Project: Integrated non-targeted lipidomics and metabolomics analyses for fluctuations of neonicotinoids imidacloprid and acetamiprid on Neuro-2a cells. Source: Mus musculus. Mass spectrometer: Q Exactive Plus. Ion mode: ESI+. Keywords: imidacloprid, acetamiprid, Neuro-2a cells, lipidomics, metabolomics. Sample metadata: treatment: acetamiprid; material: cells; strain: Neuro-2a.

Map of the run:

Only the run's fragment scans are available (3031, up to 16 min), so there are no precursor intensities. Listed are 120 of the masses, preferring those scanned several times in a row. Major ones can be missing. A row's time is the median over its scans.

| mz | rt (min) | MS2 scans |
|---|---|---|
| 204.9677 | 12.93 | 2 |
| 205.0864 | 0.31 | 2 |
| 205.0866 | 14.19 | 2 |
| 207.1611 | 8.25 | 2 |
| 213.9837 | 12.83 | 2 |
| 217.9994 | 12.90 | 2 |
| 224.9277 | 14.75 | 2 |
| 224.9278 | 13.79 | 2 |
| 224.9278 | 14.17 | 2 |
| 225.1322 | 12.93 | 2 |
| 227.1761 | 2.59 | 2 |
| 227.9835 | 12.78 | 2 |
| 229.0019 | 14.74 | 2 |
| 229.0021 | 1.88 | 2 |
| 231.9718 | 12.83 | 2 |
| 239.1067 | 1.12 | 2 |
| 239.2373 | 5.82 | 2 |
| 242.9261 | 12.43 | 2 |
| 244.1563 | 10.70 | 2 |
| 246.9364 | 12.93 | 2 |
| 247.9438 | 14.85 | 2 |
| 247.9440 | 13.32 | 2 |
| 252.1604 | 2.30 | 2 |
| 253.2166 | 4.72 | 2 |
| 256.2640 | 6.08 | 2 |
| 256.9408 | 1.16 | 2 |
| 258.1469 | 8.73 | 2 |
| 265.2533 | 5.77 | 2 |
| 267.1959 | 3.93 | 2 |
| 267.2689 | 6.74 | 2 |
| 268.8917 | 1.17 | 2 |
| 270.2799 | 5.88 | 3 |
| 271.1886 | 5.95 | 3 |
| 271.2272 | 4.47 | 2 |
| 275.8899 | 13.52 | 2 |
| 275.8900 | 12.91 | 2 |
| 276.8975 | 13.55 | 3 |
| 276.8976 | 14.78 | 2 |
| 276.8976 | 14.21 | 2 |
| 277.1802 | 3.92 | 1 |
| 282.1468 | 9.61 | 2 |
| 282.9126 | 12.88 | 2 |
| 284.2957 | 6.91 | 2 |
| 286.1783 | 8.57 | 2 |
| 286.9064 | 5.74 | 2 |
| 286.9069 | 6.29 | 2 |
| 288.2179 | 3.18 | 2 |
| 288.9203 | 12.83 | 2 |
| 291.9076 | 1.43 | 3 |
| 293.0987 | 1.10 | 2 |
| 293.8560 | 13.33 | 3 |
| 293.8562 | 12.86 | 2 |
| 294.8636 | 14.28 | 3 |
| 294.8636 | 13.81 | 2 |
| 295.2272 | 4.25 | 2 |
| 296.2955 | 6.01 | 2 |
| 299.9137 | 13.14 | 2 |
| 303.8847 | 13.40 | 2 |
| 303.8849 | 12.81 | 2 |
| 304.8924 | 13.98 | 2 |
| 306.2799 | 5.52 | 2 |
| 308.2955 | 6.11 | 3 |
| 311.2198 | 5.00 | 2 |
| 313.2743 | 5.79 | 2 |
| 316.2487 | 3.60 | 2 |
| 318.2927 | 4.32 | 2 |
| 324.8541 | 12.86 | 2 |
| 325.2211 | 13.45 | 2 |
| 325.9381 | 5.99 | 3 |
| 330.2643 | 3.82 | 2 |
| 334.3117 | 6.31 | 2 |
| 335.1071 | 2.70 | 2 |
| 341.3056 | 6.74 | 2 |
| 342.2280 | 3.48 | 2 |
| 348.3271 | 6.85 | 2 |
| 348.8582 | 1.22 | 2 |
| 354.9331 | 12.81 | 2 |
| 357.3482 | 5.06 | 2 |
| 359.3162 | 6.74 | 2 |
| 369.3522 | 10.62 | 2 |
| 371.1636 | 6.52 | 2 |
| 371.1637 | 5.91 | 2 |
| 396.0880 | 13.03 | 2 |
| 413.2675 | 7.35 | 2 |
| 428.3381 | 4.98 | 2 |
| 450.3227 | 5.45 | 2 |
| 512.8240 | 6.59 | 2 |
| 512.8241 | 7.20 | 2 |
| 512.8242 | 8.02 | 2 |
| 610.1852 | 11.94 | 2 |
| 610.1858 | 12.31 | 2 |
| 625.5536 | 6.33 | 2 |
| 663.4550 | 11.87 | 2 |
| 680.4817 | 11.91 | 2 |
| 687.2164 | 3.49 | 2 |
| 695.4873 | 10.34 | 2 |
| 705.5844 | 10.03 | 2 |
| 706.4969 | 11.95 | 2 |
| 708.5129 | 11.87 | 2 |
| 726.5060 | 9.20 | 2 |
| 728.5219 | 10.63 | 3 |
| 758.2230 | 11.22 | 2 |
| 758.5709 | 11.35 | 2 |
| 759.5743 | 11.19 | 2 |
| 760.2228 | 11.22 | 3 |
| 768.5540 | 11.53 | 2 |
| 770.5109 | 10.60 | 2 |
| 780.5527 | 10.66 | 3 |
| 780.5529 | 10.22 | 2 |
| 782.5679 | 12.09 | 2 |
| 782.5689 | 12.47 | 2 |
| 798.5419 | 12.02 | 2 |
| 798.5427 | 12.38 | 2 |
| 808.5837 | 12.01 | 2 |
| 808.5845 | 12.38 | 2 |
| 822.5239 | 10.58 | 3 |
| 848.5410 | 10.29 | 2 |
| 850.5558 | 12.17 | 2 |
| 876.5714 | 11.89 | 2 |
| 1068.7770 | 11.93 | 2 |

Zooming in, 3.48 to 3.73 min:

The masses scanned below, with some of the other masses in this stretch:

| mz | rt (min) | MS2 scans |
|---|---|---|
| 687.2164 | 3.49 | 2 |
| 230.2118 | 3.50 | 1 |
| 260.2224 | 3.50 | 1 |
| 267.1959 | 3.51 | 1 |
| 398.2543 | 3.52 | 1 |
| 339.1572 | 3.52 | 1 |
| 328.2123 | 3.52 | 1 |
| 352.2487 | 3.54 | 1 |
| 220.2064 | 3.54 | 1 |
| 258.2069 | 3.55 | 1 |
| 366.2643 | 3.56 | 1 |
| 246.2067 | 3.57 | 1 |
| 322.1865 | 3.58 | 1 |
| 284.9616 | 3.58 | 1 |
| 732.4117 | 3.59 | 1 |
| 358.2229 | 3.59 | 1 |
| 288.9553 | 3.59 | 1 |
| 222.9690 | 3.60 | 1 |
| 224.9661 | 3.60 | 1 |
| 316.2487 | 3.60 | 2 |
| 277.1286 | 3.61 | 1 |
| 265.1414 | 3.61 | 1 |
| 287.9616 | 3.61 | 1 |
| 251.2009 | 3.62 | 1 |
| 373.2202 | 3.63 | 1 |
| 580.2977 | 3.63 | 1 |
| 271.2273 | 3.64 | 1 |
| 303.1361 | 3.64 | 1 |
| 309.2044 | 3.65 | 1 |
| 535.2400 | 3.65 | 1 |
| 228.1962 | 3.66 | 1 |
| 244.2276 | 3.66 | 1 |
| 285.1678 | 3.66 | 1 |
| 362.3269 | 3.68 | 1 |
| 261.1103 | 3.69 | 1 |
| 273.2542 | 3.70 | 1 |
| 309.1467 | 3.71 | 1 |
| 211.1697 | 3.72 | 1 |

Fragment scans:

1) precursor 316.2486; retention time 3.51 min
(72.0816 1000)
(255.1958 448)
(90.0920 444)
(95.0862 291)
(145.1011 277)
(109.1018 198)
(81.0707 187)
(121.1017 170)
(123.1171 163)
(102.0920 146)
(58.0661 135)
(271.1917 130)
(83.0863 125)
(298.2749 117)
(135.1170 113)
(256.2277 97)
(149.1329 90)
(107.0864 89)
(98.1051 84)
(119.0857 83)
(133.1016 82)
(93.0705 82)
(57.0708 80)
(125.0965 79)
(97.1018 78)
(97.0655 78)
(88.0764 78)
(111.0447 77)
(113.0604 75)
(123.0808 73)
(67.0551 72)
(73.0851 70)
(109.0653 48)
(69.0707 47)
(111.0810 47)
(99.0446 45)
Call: Composition C17H34NO4+; not identified further. Confidence 0.98.
Assigned peaks: 57.0708: C4H9+; 67.0551: C5H7+; 69.0707: C5H9+; 81.0707: C6H9+; 83.0863: C6H11+; 93.0705: C7H9+; 95.0862: C7H11+; 97.0655: C6H9O+; 97.1018: C7H13+; 99.0446: C5H7O2+; 107.0864: C8H11+; 109.0653: C7H9O+; 109.1018: C8H13+; 111.0447: C6H7O2+; 111.0810: C7H11O+; 113.0604: C6H9O2+; 119.0857: C9H11+; 121.1017: C9H13+; 123.0808: C8H11O+; 123.1171: C9H15+; 125.0965: C8H13O+; 133.1016: C10H13+; 135.1170: C10H15+; 145.1011: C11H13+; 149.1329: C11H17+; 255.1958: C15H27O3+ (C2H7NO lost); 256.2277: C15H30NO2+ (C2H4O2 lost); 271.1917: C15H27O4+ (C2H7N lost)

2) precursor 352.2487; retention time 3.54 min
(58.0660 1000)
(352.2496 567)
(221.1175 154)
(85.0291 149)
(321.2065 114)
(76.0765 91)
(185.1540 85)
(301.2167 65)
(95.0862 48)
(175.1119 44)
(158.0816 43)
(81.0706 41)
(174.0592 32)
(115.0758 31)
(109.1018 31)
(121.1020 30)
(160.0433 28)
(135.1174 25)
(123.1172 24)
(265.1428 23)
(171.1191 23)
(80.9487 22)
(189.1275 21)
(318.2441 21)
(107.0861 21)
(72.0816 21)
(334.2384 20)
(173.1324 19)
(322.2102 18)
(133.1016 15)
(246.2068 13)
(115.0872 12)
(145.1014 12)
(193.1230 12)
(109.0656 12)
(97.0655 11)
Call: Composition C20H34NO4+; not identified further. Confidence 0.99.
Assigned peaks: 58.0660: C3H8N+; 76.0765: C3H10NO+; 81.0706: C6H9+; 85.0291: C4H5O2+; 95.0862: C7H11+; 158.0816: C7H12NO3+; 175.1119: C12H15O+; 185.1540: C11H21O2+; 221.1175: C13H17O3+; 321.2065: C19H29O4+ (CH5N lost); 352.2496: C20H34NO4+ (precursor)

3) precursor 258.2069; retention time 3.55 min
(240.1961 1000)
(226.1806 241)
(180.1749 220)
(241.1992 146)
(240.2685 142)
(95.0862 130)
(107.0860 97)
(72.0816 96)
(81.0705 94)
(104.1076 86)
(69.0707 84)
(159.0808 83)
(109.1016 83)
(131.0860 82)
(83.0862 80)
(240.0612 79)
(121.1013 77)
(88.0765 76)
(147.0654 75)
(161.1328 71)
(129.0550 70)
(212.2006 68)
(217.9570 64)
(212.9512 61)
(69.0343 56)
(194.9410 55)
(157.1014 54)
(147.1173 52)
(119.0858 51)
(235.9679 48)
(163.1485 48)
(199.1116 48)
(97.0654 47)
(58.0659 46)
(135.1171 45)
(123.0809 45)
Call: Composition C14H28NO3+; not identified further. Confidence 0.98.
Assigned peaks: 58.0659: C3H8N+; 69.0343: C4H5O+; 69.0707: C5H9+; 72.0816: C4H10N+; 81.0705: C6H9+; 83.0862: C6H11+; 88.0765: C4H10NO+; 95.0862: C7H11+; 97.0654: C6H9O+; 104.1076: C5H14NO+; 107.0860: C8H11+; 109.1016: C8H13+; 119.0858: C9H11+; 121.1013: C9H13+; 123.0809: C8H11O+; 129.0550: C6H9O3+; 131.0860: C10H11+; 135.1171: C10H15+; 147.1173: C11H15+; 161.1328: C12H17+; 163.1485: C12H19+; 180.1749: C12H22N+ (C2H6O3 lost); 226.1806: C13H24NO2+ (CH4O lost); 240.1961: C14H26NO2+ (H2O lost)

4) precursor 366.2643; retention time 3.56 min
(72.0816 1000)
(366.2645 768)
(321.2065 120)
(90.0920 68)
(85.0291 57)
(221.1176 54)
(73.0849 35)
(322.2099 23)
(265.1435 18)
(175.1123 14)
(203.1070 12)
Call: Best ion formula, uncertain: C21H36NO4+. Confidence 0.60.
Assigned peaks: 72.0816: C4H10N+; 85.0291: C4H5O2+; 90.0920: C4H12NO+; 221.1176: C13H17O3+; 321.2065: C19H29O4+ (C2H7N lost); 366.2645: C21H36NO4+ (precursor)

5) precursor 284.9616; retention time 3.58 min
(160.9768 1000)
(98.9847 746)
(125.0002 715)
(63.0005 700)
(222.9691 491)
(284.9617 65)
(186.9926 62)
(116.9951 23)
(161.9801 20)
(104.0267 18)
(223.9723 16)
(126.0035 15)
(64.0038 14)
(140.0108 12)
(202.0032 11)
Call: [M+H]+, C6H12Cl3O4P, O=P(OCCCl)(OCCCl)OCCCl, Tris(2-chloroethyl) phosphate [level 2]. Compound class: Organic phosphoric acids and derivatives.

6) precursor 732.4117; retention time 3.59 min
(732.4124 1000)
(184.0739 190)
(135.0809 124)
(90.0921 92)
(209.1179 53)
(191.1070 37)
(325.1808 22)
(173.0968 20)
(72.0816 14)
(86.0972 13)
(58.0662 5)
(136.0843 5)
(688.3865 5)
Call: By mass alone: 135.0809 C9H11O+, 90.0921 C4H12NO+, 86.0972 C5H12N+, 72.0816 C4H10N+. Ranked ion formulas (unconfirmed): C43H58NO9+, score 0.34. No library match.

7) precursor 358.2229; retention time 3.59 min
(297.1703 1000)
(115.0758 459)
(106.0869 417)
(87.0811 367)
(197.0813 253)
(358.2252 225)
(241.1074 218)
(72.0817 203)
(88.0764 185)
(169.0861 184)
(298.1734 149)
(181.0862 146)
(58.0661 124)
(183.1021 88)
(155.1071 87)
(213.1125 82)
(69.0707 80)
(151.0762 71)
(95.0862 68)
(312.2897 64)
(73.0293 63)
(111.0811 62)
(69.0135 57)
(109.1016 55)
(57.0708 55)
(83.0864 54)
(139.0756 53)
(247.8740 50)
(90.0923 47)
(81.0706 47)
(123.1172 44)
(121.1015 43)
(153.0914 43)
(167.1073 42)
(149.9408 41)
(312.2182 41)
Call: Best ion formula, uncertain: C18H32NO6+. Confidence 0.54.
Assigned peaks: 57.0708: C4H9+; 58.0661: C3H8N+; 69.0707: C5H9+; 72.0817: C4H10N+; 73.0293: C3H5O2+; 81.0706: C6H9+; 83.0864: C6H11+; 87.0811: C5H11O+; 88.0764: C4H10NO+; 90.0923: C4H12NO+; 95.0862: C7H11+; 106.0869: C4H12NO2+; 109.1016: C8H13+; 111.0811: C7H11O+; 115.0758: C6H11O2+; 121.1015: C9H13+; 123.1172: C9H15+; 139.0756: C8H11O2+; 151.0762: C9H11O2+; 153.0914: C9H13O2+; 155.1071: C9H15O2+; 167.1073: C10H15O2+; 169.0861: C9H13O3+; 181.0862: C10H13O3+; 183.1021: C10H15O3+; 197.0813: C10H13O4+; 213.1125: C11H17O4+; 241.1074: C12H17O5+; 297.1703: C16H25O5+ (C2H7NO lost); 312.2182: C17H30NO4+ (CH2O2 lost); 358.2252: C18H32NO6+ (precursor)

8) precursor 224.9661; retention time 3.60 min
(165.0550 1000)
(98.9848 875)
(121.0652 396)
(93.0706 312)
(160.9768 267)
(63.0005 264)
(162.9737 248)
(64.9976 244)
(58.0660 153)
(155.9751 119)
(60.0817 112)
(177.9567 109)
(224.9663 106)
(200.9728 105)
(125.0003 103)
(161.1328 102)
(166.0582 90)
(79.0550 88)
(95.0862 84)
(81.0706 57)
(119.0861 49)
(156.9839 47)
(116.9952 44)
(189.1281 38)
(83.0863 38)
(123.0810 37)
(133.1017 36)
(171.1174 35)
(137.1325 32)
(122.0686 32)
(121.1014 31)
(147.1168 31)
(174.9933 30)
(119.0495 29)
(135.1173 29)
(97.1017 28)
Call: Composition C4H10Cl2O4P+; not identified further. What was isolated is the M+2 isotope of that ion.

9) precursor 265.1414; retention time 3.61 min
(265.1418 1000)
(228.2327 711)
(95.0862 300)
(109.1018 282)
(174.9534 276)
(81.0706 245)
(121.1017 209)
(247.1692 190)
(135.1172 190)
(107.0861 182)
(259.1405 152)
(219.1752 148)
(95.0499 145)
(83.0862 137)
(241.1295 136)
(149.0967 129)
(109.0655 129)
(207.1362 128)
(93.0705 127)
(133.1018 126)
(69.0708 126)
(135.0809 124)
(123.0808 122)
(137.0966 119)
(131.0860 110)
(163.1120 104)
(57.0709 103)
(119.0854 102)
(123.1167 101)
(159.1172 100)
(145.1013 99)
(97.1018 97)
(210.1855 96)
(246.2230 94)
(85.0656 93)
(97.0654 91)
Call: Best ion formula, uncertain: C13H22NaO4+. Another ion of the same compound would help confirm this. Confidence 0.78.
Assigned peaks: 57.0709: C4H9+; 69.0708: C5H9+; 81.0706: C6H9+; 83.0862: C6H11+; 85.0656: C5H9O+; 93.0705: C7H9+; 95.0499: C6H7O+; 95.0862: C7H11+; 97.0654: C6H9O+; 97.1018: C7H13+; 107.0861: C8H11+; 109.0655: C7H9O+; 109.1018: C8H13+; 119.0854: C9H11+; 121.1017: C9H13+; 123.0808: C8H11O+; 123.1167: C9H15+; 131.0860: C10H11+; 133.1018: C10H13+; 135.0809: C9H11O+; 135.1172: C10H15+; 137.0966: C9H13O+; 145.1013: C11H13+; 149.0967: C10H13O+; 159.1172: C12H15+; 163.1120: C11H15O+; 207.1362: C11H20NaO2+ (C2H2O2 lost); 265.1418: C13H22NaO4+ (precursor)

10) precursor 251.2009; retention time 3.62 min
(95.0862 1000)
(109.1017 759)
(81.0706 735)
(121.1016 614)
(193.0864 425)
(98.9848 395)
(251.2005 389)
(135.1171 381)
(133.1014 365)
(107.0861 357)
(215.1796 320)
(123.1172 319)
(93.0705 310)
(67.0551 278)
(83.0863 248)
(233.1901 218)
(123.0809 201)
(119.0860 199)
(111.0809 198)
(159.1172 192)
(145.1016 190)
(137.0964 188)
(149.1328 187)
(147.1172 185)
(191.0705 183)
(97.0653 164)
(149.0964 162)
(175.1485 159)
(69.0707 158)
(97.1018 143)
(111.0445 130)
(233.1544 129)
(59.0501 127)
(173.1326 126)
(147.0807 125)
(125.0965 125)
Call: Composition C16H27O2+; not identified further. Confidence 1.00. Likely class: Fatty Acyls.
Assigned peaks: 59.0501: C3H7O+; 67.0551: C5H7+; 69.0707: C5H9+; 81.0706: C6H9+; 83.0863: C6H11+; 93.0705: C7H9+; 95.0862: C7H11+; 97.0653: C6H9O+; 97.1018: C7H13+; 107.0861: C8H11+; 109.1017: C8H13+; 111.0445: C6H7O2+; 111.0809: C7H11O+; 119.0860: C9H11+; 121.1016: C9H13+; 123.0809: C8H11O+; 123.1172: C9H15+; 125.0965: C8H13O+; 133.1014: C10H13+; 135.1171: C10H15+; 137.0964: C9H13O+; 147.1172: C11H15+; 149.0964: C10H13O+; 149.1328: C11H17+; 173.1326: C13H17+; 175.1485: C13H19+ (C3H8O2 lost); 215.1796: C16H23+ (2 H2O lost); 251.2005: C16H27O2+ (precursor)

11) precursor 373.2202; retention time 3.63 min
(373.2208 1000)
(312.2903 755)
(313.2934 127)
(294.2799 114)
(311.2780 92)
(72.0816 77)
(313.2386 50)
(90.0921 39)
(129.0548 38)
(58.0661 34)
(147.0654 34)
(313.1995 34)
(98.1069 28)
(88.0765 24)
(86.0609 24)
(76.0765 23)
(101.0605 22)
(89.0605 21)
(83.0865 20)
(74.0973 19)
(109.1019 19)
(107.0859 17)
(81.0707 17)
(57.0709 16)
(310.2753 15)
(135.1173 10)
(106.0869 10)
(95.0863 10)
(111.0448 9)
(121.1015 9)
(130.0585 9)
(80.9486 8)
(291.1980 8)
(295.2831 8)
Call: By mass alone: 90.0921 C4H12NO+, 72.0816 C4H10N+. Formula: undetermined. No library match.

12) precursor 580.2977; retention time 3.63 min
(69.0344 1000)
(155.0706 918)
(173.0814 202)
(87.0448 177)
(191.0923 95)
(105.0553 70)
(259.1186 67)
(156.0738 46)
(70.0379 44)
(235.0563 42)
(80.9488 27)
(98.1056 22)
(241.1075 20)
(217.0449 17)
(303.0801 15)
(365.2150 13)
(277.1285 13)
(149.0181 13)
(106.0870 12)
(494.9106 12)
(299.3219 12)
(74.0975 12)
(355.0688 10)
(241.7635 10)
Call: C26H46NO13+; most likely C26H42O13 as [M+NH4]+. No structure assigned. Confidence 0.91. Likely class: Carboxylic acids and derivatives.
Assigned peaks: 69.0344: C4H5O+; 87.0448: C4H7O2+; 105.0553: C4H9O3+; 155.0706: C8H11O3+; 173.0814: C8H13O4+; 191.0923: C8H15O5+; 259.1186: C12H19O6+
Candidates for C26H42O13 [M+NH4]+, with the chance of each: CCOC(=O)CC(C)OC(=O)CC(C)OC(=O)CC(C)OC(=O)CC(C)OC(=O)CC(C)OC(=O)CC(C)O (in silico), p=0.21; not listed, p=0.79

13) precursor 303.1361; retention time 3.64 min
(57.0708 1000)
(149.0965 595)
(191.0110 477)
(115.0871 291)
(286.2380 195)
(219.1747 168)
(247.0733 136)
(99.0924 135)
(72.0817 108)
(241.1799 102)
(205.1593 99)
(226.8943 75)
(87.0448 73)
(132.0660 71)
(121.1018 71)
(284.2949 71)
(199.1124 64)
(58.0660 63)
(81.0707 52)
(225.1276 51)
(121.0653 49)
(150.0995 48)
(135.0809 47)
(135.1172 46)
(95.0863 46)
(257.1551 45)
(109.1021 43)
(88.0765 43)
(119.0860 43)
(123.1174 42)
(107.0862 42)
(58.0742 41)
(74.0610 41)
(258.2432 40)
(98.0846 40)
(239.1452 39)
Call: Best ion formula, uncertain: C14H24O5P+. This spectrum alone may not be enough to confirm it. Confidence 0.62.
Assigned peaks: 57.0708: C4H9+; 81.0707: C6H9+; 87.0448: C4H7O2+; 95.0863: C7H11+; 107.0862: C8H11+; 109.1021: C8H13+; 119.0860: C9H11+; 121.0653: C8H9O+; 121.1018: C9H13+; 123.1174: C9H15+; 135.0809: C9H11O+; 135.1172: C10H15+; 149.0965: C10H13O+; 191.0110: C6H8O5P+; 199.1124: C14H15O+; 205.1593: C14H21O+ (H3PO4 lost); 247.0733: C10H16O5P+ (C4H8 lost)

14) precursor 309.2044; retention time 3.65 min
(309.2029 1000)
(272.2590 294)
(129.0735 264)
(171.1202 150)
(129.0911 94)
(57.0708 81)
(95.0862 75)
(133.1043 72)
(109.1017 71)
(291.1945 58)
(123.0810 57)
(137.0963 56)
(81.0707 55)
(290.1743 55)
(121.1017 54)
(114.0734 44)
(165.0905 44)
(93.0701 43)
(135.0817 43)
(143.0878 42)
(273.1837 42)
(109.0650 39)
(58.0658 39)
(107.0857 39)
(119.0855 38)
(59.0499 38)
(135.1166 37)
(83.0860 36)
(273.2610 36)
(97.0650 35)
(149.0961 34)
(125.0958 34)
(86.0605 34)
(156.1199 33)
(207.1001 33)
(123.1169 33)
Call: Precursor loses H2O to 291.1945, 2 H2O to 273.1837. By mass alone: 123.1169 C9H15+, 119.0855 C9H11+, 109.1017 C8H13+, 109.0650 C7H9O+, 107.0857 C8H11+, 97.0650 C6H9O+, 95.0862 C7H11+, 93.0701 C7H9+, 86.0605 C4H8NO+, 83.0860 C6H11+, 81.0707 C6H9+, 59.0499 C3H7O+, 58.0658 C3H8N+, 57.0708 C4H9+. Formula: undetermined. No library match.

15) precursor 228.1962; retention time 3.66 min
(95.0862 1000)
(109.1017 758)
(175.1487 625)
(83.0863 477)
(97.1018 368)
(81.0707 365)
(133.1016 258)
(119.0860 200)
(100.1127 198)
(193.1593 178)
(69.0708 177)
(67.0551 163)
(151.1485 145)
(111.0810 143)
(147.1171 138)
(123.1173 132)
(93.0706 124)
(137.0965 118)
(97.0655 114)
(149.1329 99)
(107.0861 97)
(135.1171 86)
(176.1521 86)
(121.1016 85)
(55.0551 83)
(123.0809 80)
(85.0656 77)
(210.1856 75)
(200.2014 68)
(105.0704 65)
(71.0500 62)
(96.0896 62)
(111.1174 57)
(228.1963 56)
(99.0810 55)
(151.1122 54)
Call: Composition C13H26NO2+; not identified further. Confidence 1.00. Likely class: Fatty Acyls.
Assigned peaks: 55.0551: C4H7+; 67.0551: C5H7+; 69.0708: C5H9+; 71.0500: C4H7O+; 81.0707: C6H9+; 83.0863: C6H11+; 85.0656: C5H9O+; 93.0706: C7H9+; 95.0862: C7H11+; 97.0655: C6H9O+; 97.1018: C7H13+; 99.0810: C6H11O+; 100.1127: C6H14N+; 105.0704: C8H9+; 107.0861: C8H11+; 109.1017: C8H13+; 111.0810: C7H11O+; 111.1174: C8H15+; 119.0860: C9H11+; 121.1016: C9H13+; 123.0809: C8H11O+; 123.1173: C9H15+; 133.1016: C10H13+; 135.1171: C10H15+; 147.1171: C11H15+; 149.1329: C11H17+; 151.1122: C10H15O+; 151.1485: C11H19+ (C2H7NO2 lost); 175.1487: C13H19+ (2 H2O + NH3 lost); 193.1593: C13H21O+ (H2O + NH3 lost); 200.2014: C12H26NO+ (CO lost); 210.1856: C13H24NO+ (H2O lost); 228.1963: C13H26NO2+ (precursor)

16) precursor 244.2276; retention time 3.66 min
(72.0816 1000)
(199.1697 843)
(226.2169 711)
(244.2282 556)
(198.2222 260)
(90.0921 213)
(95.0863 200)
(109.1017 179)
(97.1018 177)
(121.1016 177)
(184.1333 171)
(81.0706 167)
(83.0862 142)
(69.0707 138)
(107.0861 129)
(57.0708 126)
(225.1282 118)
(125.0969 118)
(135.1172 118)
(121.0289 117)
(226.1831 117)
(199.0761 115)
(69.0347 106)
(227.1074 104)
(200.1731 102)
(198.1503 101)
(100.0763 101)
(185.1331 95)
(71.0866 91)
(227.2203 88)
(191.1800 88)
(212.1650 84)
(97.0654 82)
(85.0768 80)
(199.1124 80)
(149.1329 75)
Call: Composition C14H30NO2+; not identified further. Confidence 0.98.
Assigned peaks: 57.0708: C4H9+; 69.0347: C4H5O+; 69.0707: C5H9+; 71.0866: C5H11+; 72.0816: C4H10N+; 81.0706: C6H9+; 83.0862: C6H11+; 90.0921: C4H12NO+; 95.0863: C7H11+; 97.0654: C6H9O+; 97.1018: C7H13+; 100.0763: C5H10NO+; 107.0861: C8H11+; 109.1017: C8H13+; 121.1016: C9H13+; 125.0969: C8H13O+; 149.1329: C11H17+; 191.1800: C14H23+ (2 H2O + NH3 lost); 198.2222: C13H28N+ (CH2O2 lost); 199.1697: C12H23O2+ (C2H7N lost); 226.2169: C14H28NO+ (H2O lost); 244.2282: C14H30NO2+ (precursor)

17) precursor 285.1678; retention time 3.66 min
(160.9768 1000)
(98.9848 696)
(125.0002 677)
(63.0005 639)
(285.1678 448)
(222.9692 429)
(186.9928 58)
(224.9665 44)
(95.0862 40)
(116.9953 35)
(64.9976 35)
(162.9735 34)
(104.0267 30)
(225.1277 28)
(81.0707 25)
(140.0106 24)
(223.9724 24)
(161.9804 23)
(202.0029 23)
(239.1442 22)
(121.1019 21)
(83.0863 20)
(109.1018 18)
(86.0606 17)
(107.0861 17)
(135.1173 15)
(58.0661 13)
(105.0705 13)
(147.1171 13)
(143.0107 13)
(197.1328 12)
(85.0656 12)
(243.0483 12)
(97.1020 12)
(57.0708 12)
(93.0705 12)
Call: Best ion formula, uncertain: C13H26NaO5+. Much of the strong signal is not assigned to this ion.

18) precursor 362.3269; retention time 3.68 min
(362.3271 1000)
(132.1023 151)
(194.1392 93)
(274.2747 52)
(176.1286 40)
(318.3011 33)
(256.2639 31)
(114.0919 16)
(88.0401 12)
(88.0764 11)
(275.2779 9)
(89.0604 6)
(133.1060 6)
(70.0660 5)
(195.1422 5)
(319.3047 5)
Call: Composition C20H44NO4+; not identified further. Confidence 1.00. Likely class: Organooxygen compounds.
Assigned peaks: 88.0401: C3H6NO2+; 88.0764: C4H10NO+; 114.0919: C6H12NO+; 132.1023: C6H14NO2+; 176.1286: C8H18NO3+; 194.1392: C8H20NO4+; 256.2639: C16H34NO+; 274.2747: C16H36NO2+ (C4H8O2 lost); 318.3011: C18H40NO3+ (C2H4O lost); 362.3271: C20H44NO4+ (precursor)

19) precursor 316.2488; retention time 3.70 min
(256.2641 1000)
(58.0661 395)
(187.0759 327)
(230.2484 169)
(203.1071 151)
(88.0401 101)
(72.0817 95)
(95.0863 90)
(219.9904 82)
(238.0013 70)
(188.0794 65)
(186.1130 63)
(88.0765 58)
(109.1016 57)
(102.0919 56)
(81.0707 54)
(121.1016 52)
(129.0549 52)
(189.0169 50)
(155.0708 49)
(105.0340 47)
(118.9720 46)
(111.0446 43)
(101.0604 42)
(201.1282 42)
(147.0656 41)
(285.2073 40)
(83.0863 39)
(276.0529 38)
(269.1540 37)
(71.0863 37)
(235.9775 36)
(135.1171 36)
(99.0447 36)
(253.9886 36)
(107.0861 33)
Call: Best ion formula, uncertain: C17H34NO4+. Confidence 0.88.
Assigned peaks: 58.0661: C3H8N+; 72.0817: C4H10N+; 81.0707: C6H9+; 88.0401: C3H6NO2+; 88.0765: C4H10NO+; 95.0863: C7H11+; 101.0604: C5H9O2+; 102.0919: C5H12NO+; 105.0340: C7H5O+; 109.1016: C8H13+; 111.0446: C6H7O2+; 121.1016: C9H13+; 129.0549: C6H9O3+; 147.0656: C6H11O4+; 155.0708: C8H11O3+; 186.1130: C9H16NO3+; 230.2484: C14H32NO+ (C3H2O3 lost); 285.2073: C16H29O4+ (CH5N lost)

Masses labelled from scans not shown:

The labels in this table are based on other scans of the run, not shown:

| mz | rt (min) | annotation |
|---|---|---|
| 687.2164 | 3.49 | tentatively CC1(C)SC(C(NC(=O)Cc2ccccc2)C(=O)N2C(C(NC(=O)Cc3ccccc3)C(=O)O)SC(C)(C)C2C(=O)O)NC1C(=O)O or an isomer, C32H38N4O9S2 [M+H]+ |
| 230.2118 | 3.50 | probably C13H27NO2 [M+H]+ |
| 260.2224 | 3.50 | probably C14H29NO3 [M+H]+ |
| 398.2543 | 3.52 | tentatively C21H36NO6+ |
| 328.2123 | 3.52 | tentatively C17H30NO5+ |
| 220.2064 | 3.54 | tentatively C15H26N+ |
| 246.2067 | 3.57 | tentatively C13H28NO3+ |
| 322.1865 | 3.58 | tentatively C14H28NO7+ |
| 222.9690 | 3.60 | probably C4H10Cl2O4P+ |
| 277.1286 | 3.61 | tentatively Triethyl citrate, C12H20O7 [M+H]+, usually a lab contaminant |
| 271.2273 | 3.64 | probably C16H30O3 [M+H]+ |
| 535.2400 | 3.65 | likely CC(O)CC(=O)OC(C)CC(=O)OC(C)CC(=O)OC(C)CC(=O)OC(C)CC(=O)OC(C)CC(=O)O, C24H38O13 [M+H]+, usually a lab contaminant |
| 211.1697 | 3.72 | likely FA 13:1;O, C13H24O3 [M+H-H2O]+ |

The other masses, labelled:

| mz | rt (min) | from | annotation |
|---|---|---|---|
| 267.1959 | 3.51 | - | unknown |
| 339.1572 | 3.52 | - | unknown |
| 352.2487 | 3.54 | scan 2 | C20H34NO4+ |
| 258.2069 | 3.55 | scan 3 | C14H28NO3+ |
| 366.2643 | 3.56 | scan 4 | tentatively C21H36NO4+ |
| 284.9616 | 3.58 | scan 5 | putatively Tris(2-chloroethyl) phosphate, C6H12Cl3O4P [M+H]+, usually a lab contaminant |
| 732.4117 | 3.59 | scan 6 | unknown |
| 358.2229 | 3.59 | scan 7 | tentatively C18H32NO6+ |
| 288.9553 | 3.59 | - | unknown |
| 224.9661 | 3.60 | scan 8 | perhaps an isotope peak of C4H10Cl2O4P+ |
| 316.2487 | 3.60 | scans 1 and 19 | C17H34NO4+ |
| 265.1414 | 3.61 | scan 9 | tentatively C13H22NaO4+ |
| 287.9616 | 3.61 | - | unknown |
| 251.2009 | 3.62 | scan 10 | C16H27O2+ |
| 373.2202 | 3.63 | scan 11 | unknown |
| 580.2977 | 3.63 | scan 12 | probably C26H42O13 [M+NH4]+ |
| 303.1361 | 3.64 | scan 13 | tentatively C14H24O5P+ |
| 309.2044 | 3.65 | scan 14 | unknown |
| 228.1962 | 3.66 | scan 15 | C13H26NO2+ |
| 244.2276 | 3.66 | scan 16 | C14H30NO2+ |
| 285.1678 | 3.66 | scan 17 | tentatively C13H26NaO5+ (the spectrum may be mixed) |
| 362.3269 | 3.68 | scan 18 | C20H44NO4+ |
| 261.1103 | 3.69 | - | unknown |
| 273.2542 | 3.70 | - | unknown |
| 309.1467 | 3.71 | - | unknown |